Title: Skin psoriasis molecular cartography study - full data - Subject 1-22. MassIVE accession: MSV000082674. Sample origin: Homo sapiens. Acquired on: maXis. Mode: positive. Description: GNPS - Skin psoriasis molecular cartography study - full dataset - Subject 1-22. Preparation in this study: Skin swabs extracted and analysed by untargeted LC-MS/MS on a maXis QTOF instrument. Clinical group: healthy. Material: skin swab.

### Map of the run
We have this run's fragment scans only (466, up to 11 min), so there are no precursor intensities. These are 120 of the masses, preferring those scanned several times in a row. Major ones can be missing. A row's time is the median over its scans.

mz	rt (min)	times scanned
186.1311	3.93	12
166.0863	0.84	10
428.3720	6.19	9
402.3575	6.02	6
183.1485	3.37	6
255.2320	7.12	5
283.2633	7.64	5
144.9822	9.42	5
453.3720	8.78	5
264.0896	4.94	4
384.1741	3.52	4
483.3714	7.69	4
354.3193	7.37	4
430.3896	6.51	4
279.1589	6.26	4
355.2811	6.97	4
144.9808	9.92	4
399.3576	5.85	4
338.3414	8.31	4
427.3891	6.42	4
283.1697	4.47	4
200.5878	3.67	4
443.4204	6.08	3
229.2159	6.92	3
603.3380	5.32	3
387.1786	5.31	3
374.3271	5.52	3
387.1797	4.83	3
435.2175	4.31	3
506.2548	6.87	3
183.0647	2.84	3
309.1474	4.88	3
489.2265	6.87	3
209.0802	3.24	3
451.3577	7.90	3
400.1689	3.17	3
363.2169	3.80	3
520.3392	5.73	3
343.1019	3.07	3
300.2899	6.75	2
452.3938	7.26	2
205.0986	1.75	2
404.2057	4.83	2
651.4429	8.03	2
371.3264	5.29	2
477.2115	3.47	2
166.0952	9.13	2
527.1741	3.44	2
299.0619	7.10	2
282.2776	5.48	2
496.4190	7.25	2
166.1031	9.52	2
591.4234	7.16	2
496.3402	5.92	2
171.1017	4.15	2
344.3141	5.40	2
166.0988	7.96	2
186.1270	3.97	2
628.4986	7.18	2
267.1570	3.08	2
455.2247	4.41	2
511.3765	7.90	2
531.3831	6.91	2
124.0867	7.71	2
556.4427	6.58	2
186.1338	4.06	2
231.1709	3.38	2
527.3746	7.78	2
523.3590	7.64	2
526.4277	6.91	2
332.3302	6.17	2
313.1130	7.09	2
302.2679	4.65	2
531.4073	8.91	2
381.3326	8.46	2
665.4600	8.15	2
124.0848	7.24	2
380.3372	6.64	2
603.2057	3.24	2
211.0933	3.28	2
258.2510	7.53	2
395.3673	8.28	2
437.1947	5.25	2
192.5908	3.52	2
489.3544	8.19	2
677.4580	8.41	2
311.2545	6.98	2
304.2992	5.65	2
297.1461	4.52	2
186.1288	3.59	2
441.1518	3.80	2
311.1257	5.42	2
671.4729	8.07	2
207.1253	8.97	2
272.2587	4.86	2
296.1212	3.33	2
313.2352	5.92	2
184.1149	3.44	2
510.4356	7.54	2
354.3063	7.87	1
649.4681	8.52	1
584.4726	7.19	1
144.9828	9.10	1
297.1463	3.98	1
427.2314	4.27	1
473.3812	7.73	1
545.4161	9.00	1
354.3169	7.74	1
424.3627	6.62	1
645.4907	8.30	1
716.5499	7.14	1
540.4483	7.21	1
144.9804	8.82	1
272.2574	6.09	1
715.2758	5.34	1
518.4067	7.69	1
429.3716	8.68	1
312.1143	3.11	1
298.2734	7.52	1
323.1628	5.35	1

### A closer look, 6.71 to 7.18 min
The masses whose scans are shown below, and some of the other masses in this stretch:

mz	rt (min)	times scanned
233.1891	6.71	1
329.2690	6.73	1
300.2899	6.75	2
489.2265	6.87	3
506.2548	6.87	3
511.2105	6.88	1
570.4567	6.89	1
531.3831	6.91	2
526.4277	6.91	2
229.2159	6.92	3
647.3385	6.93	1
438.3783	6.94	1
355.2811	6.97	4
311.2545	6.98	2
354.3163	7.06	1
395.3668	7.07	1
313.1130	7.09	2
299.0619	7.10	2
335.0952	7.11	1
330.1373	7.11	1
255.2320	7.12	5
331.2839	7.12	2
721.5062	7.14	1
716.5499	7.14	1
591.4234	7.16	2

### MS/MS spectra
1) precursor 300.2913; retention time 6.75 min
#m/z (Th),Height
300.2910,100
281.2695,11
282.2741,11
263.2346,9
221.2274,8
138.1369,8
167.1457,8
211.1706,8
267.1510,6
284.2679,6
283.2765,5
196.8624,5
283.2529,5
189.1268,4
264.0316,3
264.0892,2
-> Ion formula C18H38NO2+; adduct and structure open. A better scan would help confirm this.

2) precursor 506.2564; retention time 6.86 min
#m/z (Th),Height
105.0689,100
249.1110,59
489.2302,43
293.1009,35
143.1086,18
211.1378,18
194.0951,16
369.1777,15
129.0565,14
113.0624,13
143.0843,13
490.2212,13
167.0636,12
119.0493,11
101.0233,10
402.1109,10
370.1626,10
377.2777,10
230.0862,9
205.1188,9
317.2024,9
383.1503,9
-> Ion C30H36NO6+, likely [M+NH4]+ of C30H32O6; structure open. A better scan would help confirm this.
Peak assignments:
101.0233 C4H5O3+
105.0689 C8H9+
119.0493 C8H7O+
143.0843 C11H11+
194.0951 C14H12N+
249.1110 C14H17O4+
293.1009 C15H17O6+
370.1626 C21H24NO5+
383.1503 C22H23O6+
489.2302 C30H33O6+ loss of NH3
490.2212 C29H32NO6+ loss of CH4
Ranked candidates for C30H32O6 [M+NH4]+:
0.16 Cc1ccc(C2OCC(C3OC(c4ccc(C)cc4)OC4COC(c5ccc(C)cc5)OC43)O2)cc1
0.84 something else

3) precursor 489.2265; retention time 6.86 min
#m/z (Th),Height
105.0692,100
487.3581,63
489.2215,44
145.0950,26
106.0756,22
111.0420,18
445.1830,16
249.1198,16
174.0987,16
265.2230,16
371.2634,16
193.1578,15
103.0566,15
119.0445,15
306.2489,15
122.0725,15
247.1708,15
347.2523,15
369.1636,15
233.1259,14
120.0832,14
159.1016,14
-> Comes out with scan 2, and together they fit one molecule, C30H32O6, as [M+NH4]+ there and [M+H]+ here. That would make the ion C30H33O6+.

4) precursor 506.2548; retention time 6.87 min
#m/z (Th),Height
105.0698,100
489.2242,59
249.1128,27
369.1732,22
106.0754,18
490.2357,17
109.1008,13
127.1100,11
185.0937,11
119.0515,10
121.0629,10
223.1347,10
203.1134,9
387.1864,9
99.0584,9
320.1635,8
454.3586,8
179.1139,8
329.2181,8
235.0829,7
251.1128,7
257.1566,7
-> Tentative composition C30H36NO6+. A better scan would help confirm this.
Peak assignments:
105.0698 C8H9+
109.1008 C8H13+
223.1347 C16H17N+•
249.1128 C14H17O4+
320.1635 C21H22NO2+
369.1732 C25H23NO2+•
489.2242 C30H33O6+ loss of NH3
490.2357 C30H34O6+•

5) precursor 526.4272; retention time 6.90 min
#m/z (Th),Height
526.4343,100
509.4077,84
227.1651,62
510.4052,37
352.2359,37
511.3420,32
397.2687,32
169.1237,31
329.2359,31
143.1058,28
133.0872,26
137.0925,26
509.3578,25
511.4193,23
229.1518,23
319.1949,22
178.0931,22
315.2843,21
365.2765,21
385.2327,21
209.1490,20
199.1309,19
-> Tentative composition C27H60NO8+. A better scan would help confirm this.

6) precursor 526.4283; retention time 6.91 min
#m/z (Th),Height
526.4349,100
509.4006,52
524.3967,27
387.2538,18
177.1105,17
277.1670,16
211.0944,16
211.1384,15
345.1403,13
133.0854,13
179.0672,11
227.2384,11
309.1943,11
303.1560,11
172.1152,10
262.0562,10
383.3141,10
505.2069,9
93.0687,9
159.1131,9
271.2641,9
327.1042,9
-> Tentative composition C27H60NO8+. A better scan would help confirm this.

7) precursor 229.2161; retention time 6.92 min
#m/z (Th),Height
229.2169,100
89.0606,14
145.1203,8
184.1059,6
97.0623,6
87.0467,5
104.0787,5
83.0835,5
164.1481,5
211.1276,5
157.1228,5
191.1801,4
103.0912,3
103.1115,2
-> Ion C14H29O2+, likely [M+H]+ of C14H28O2; structure open.

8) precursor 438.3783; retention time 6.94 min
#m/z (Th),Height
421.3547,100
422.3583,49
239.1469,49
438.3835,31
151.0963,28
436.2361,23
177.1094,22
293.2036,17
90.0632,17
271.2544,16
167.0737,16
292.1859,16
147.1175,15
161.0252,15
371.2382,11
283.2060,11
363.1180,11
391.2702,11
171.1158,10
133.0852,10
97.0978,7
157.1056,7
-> Tentative composition C23H52NO6+. A better scan would help confirm this.

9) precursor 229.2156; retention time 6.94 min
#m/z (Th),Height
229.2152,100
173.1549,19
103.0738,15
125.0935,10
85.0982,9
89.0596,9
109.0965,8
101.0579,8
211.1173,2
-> Ion formula C14H29O2+; adduct and structure open. A better scan would help confirm this.

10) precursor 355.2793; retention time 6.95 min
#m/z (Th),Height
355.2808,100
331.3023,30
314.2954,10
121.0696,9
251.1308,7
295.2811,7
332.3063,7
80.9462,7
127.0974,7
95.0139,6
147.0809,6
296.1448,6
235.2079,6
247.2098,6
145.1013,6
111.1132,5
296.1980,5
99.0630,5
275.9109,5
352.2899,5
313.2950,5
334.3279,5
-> Tentative composition C19H40NaO4+. Another ion of the same compound would help confirm this.

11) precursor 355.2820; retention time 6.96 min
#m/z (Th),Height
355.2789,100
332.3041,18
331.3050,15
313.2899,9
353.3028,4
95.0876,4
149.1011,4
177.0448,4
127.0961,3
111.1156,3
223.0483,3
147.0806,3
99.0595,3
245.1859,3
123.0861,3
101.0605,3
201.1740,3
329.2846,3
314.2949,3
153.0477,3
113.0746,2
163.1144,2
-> By mass alone: 111.1156 C8H15+, 101.0605 C5H9O2+.

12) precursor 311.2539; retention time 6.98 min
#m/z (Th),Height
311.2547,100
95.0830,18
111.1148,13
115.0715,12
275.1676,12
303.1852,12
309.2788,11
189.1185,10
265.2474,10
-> Tentative composition C17H36NaO3+. Another ion of the same compound would help confirm this.

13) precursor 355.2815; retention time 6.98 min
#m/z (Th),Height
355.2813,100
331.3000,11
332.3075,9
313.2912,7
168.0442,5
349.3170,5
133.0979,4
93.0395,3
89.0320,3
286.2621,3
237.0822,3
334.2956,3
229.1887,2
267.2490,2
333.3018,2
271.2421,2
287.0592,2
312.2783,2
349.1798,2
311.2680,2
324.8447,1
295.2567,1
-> Tentative composition C21H39O4+. A better scan would help confirm this.

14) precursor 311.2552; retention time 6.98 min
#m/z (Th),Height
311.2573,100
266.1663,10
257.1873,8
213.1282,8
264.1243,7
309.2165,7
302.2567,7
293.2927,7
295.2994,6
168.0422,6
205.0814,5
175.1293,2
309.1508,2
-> Tentative composition C19H35O3+. A better scan would help confirm this.

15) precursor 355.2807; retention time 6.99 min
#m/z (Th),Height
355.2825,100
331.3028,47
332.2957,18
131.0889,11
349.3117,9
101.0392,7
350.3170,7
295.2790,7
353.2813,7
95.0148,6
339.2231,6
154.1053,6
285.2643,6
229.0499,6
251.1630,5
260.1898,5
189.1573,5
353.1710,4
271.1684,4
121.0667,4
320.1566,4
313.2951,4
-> Tentative composition C19H40NaO4+. Another ion of the same compound would help confirm this.

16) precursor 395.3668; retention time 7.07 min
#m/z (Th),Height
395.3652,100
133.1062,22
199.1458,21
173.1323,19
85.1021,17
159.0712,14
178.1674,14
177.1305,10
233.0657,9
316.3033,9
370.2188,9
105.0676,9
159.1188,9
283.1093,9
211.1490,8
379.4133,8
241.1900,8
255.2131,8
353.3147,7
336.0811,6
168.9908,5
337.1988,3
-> Ion formula C29H47+; adduct and structure open. A better scan would help confirm this.

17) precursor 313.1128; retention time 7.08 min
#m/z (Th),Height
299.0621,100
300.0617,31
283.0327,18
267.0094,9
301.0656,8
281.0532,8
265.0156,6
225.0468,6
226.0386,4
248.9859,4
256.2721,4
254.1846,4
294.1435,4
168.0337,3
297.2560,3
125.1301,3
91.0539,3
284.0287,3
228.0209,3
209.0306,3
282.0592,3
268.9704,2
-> Reads as siloxane background ion.

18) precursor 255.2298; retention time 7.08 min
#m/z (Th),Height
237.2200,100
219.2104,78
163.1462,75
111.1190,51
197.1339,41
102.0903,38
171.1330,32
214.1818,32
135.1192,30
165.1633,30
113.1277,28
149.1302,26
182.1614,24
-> Mass differences fit H2O to 237.2200. By mass alone: 165.1633 C12H21+.

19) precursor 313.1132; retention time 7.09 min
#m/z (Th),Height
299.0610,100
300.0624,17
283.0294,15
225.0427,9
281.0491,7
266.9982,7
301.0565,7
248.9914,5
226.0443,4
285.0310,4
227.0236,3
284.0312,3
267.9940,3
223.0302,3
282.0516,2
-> Reads as siloxane background ion.

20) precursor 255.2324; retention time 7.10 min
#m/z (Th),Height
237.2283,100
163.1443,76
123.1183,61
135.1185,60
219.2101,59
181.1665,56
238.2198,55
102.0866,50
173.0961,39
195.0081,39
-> Ion C16H31O2+, likely [M+H]+ of C16H30O2; structure open. Much of the strong signal is not assigned to this ion.

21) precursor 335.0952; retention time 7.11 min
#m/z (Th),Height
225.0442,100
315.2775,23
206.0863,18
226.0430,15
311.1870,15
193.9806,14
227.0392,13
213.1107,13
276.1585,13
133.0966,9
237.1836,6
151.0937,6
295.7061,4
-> Reads as siloxane background ion. A better scan would help confirm this.

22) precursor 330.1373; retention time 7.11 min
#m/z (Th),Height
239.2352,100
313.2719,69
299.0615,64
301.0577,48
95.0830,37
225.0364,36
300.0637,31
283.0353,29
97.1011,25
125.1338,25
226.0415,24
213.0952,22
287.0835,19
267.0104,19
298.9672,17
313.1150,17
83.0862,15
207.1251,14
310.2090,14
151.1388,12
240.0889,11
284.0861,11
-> By mass alone: 97.1011 C7H13+, 83.0862 C6H11+.

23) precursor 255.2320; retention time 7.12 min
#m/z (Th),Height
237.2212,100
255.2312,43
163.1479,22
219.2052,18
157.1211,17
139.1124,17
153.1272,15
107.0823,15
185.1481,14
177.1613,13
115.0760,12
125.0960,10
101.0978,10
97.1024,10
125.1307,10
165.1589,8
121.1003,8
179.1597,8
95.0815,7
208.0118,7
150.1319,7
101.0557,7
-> Ion C16H31O2+, likely [M+H]+ of C16H30O2; structure open.
Peak assignments:
115.0760 C6H11O2+
121.1003 C9H13+
125.0960 C8H13O+
139.1124 C9H15O+
153.1272 C10H17O+
157.1211 C9H17O2+ loss of C7H14
237.2212 C16H29O+ loss of H2O
255.2312 C16H31O2+ precursor

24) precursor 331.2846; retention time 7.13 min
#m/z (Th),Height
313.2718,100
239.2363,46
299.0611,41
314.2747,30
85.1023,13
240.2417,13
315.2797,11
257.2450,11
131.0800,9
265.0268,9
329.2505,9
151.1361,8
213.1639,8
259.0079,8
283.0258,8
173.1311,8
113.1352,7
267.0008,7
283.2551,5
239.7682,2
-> Tentatively the lipid MG 16:0 (C19H38O4, [M+H]+).
Peak assignments:
85.1023 C6H13+
173.1311 C13H17+
239.2363 C16H31O+ loss of C3H8O3
313.2718 C19H37O3+ loss of H2O

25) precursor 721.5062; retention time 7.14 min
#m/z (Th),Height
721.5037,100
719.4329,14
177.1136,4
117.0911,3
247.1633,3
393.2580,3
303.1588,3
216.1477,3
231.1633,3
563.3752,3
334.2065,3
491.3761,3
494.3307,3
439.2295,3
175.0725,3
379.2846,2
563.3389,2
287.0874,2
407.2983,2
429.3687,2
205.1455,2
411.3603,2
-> Tentative composition C36H74NaO12+. Another ion of the same compound would help confirm this.

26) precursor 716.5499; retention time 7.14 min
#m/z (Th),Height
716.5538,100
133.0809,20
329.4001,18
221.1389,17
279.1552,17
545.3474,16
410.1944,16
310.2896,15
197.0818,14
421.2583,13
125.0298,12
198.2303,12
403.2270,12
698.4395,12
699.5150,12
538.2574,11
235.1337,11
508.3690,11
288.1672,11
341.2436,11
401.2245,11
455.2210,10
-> Tentative composition C36H78NO12+. A better scan would help confirm this. Much of the strong signal is not assigned to this ion.

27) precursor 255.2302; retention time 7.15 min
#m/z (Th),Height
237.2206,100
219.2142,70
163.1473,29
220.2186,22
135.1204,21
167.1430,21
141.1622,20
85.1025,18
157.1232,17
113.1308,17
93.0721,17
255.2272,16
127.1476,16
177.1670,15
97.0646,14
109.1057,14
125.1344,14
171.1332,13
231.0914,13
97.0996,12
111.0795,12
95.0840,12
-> Ion formula C16H31O2+; adduct and structure open. Much of the strong signal is not assigned to this ion.

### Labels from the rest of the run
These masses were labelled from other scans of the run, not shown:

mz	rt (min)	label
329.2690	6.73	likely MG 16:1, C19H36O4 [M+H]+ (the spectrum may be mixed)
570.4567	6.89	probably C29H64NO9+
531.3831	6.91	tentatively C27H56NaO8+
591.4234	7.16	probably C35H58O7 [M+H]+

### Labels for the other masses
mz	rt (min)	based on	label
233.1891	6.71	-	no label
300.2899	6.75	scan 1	probably C18H38NO2+
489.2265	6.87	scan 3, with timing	probably [M+H]+ of the molecule that gives 506.2548 (C30H32O6)
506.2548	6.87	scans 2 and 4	probably C30H32O6 [M+NH4]+
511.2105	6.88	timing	probably [M+Na]+ of the molecule that gives 506.2548 (C30H32O6)
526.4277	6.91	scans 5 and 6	tentatively C27H60NO8+
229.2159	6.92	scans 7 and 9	probably C14H28O2 [M+H]+
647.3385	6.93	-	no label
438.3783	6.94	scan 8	tentatively C23H52NO6+
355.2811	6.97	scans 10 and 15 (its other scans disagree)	tentatively C19H40NaO4+
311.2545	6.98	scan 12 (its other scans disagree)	tentatively C17H36NaO3+
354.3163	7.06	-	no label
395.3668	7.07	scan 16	probably C29H47+
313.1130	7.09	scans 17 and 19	probably a siloxane background ion
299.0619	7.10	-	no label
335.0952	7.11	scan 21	probably a siloxane background ion
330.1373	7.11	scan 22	no label
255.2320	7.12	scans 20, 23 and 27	probably C16H30O2 [M+H]+ (the spectrum may be mixed)
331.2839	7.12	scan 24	tentatively MG 16:0, C19H38O4 [M+H]+
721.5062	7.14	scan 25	tentatively C36H74NaO12+
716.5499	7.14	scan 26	tentatively C36H78NO12+ (the spectrum may be mixed)

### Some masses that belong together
- At 6.87 min, 3 masses probably come from one molecule, C30H32O6: 506.2548 [M+NH4]+, 489.2265 [M+H]+ and 511.2105 [M+Na]+.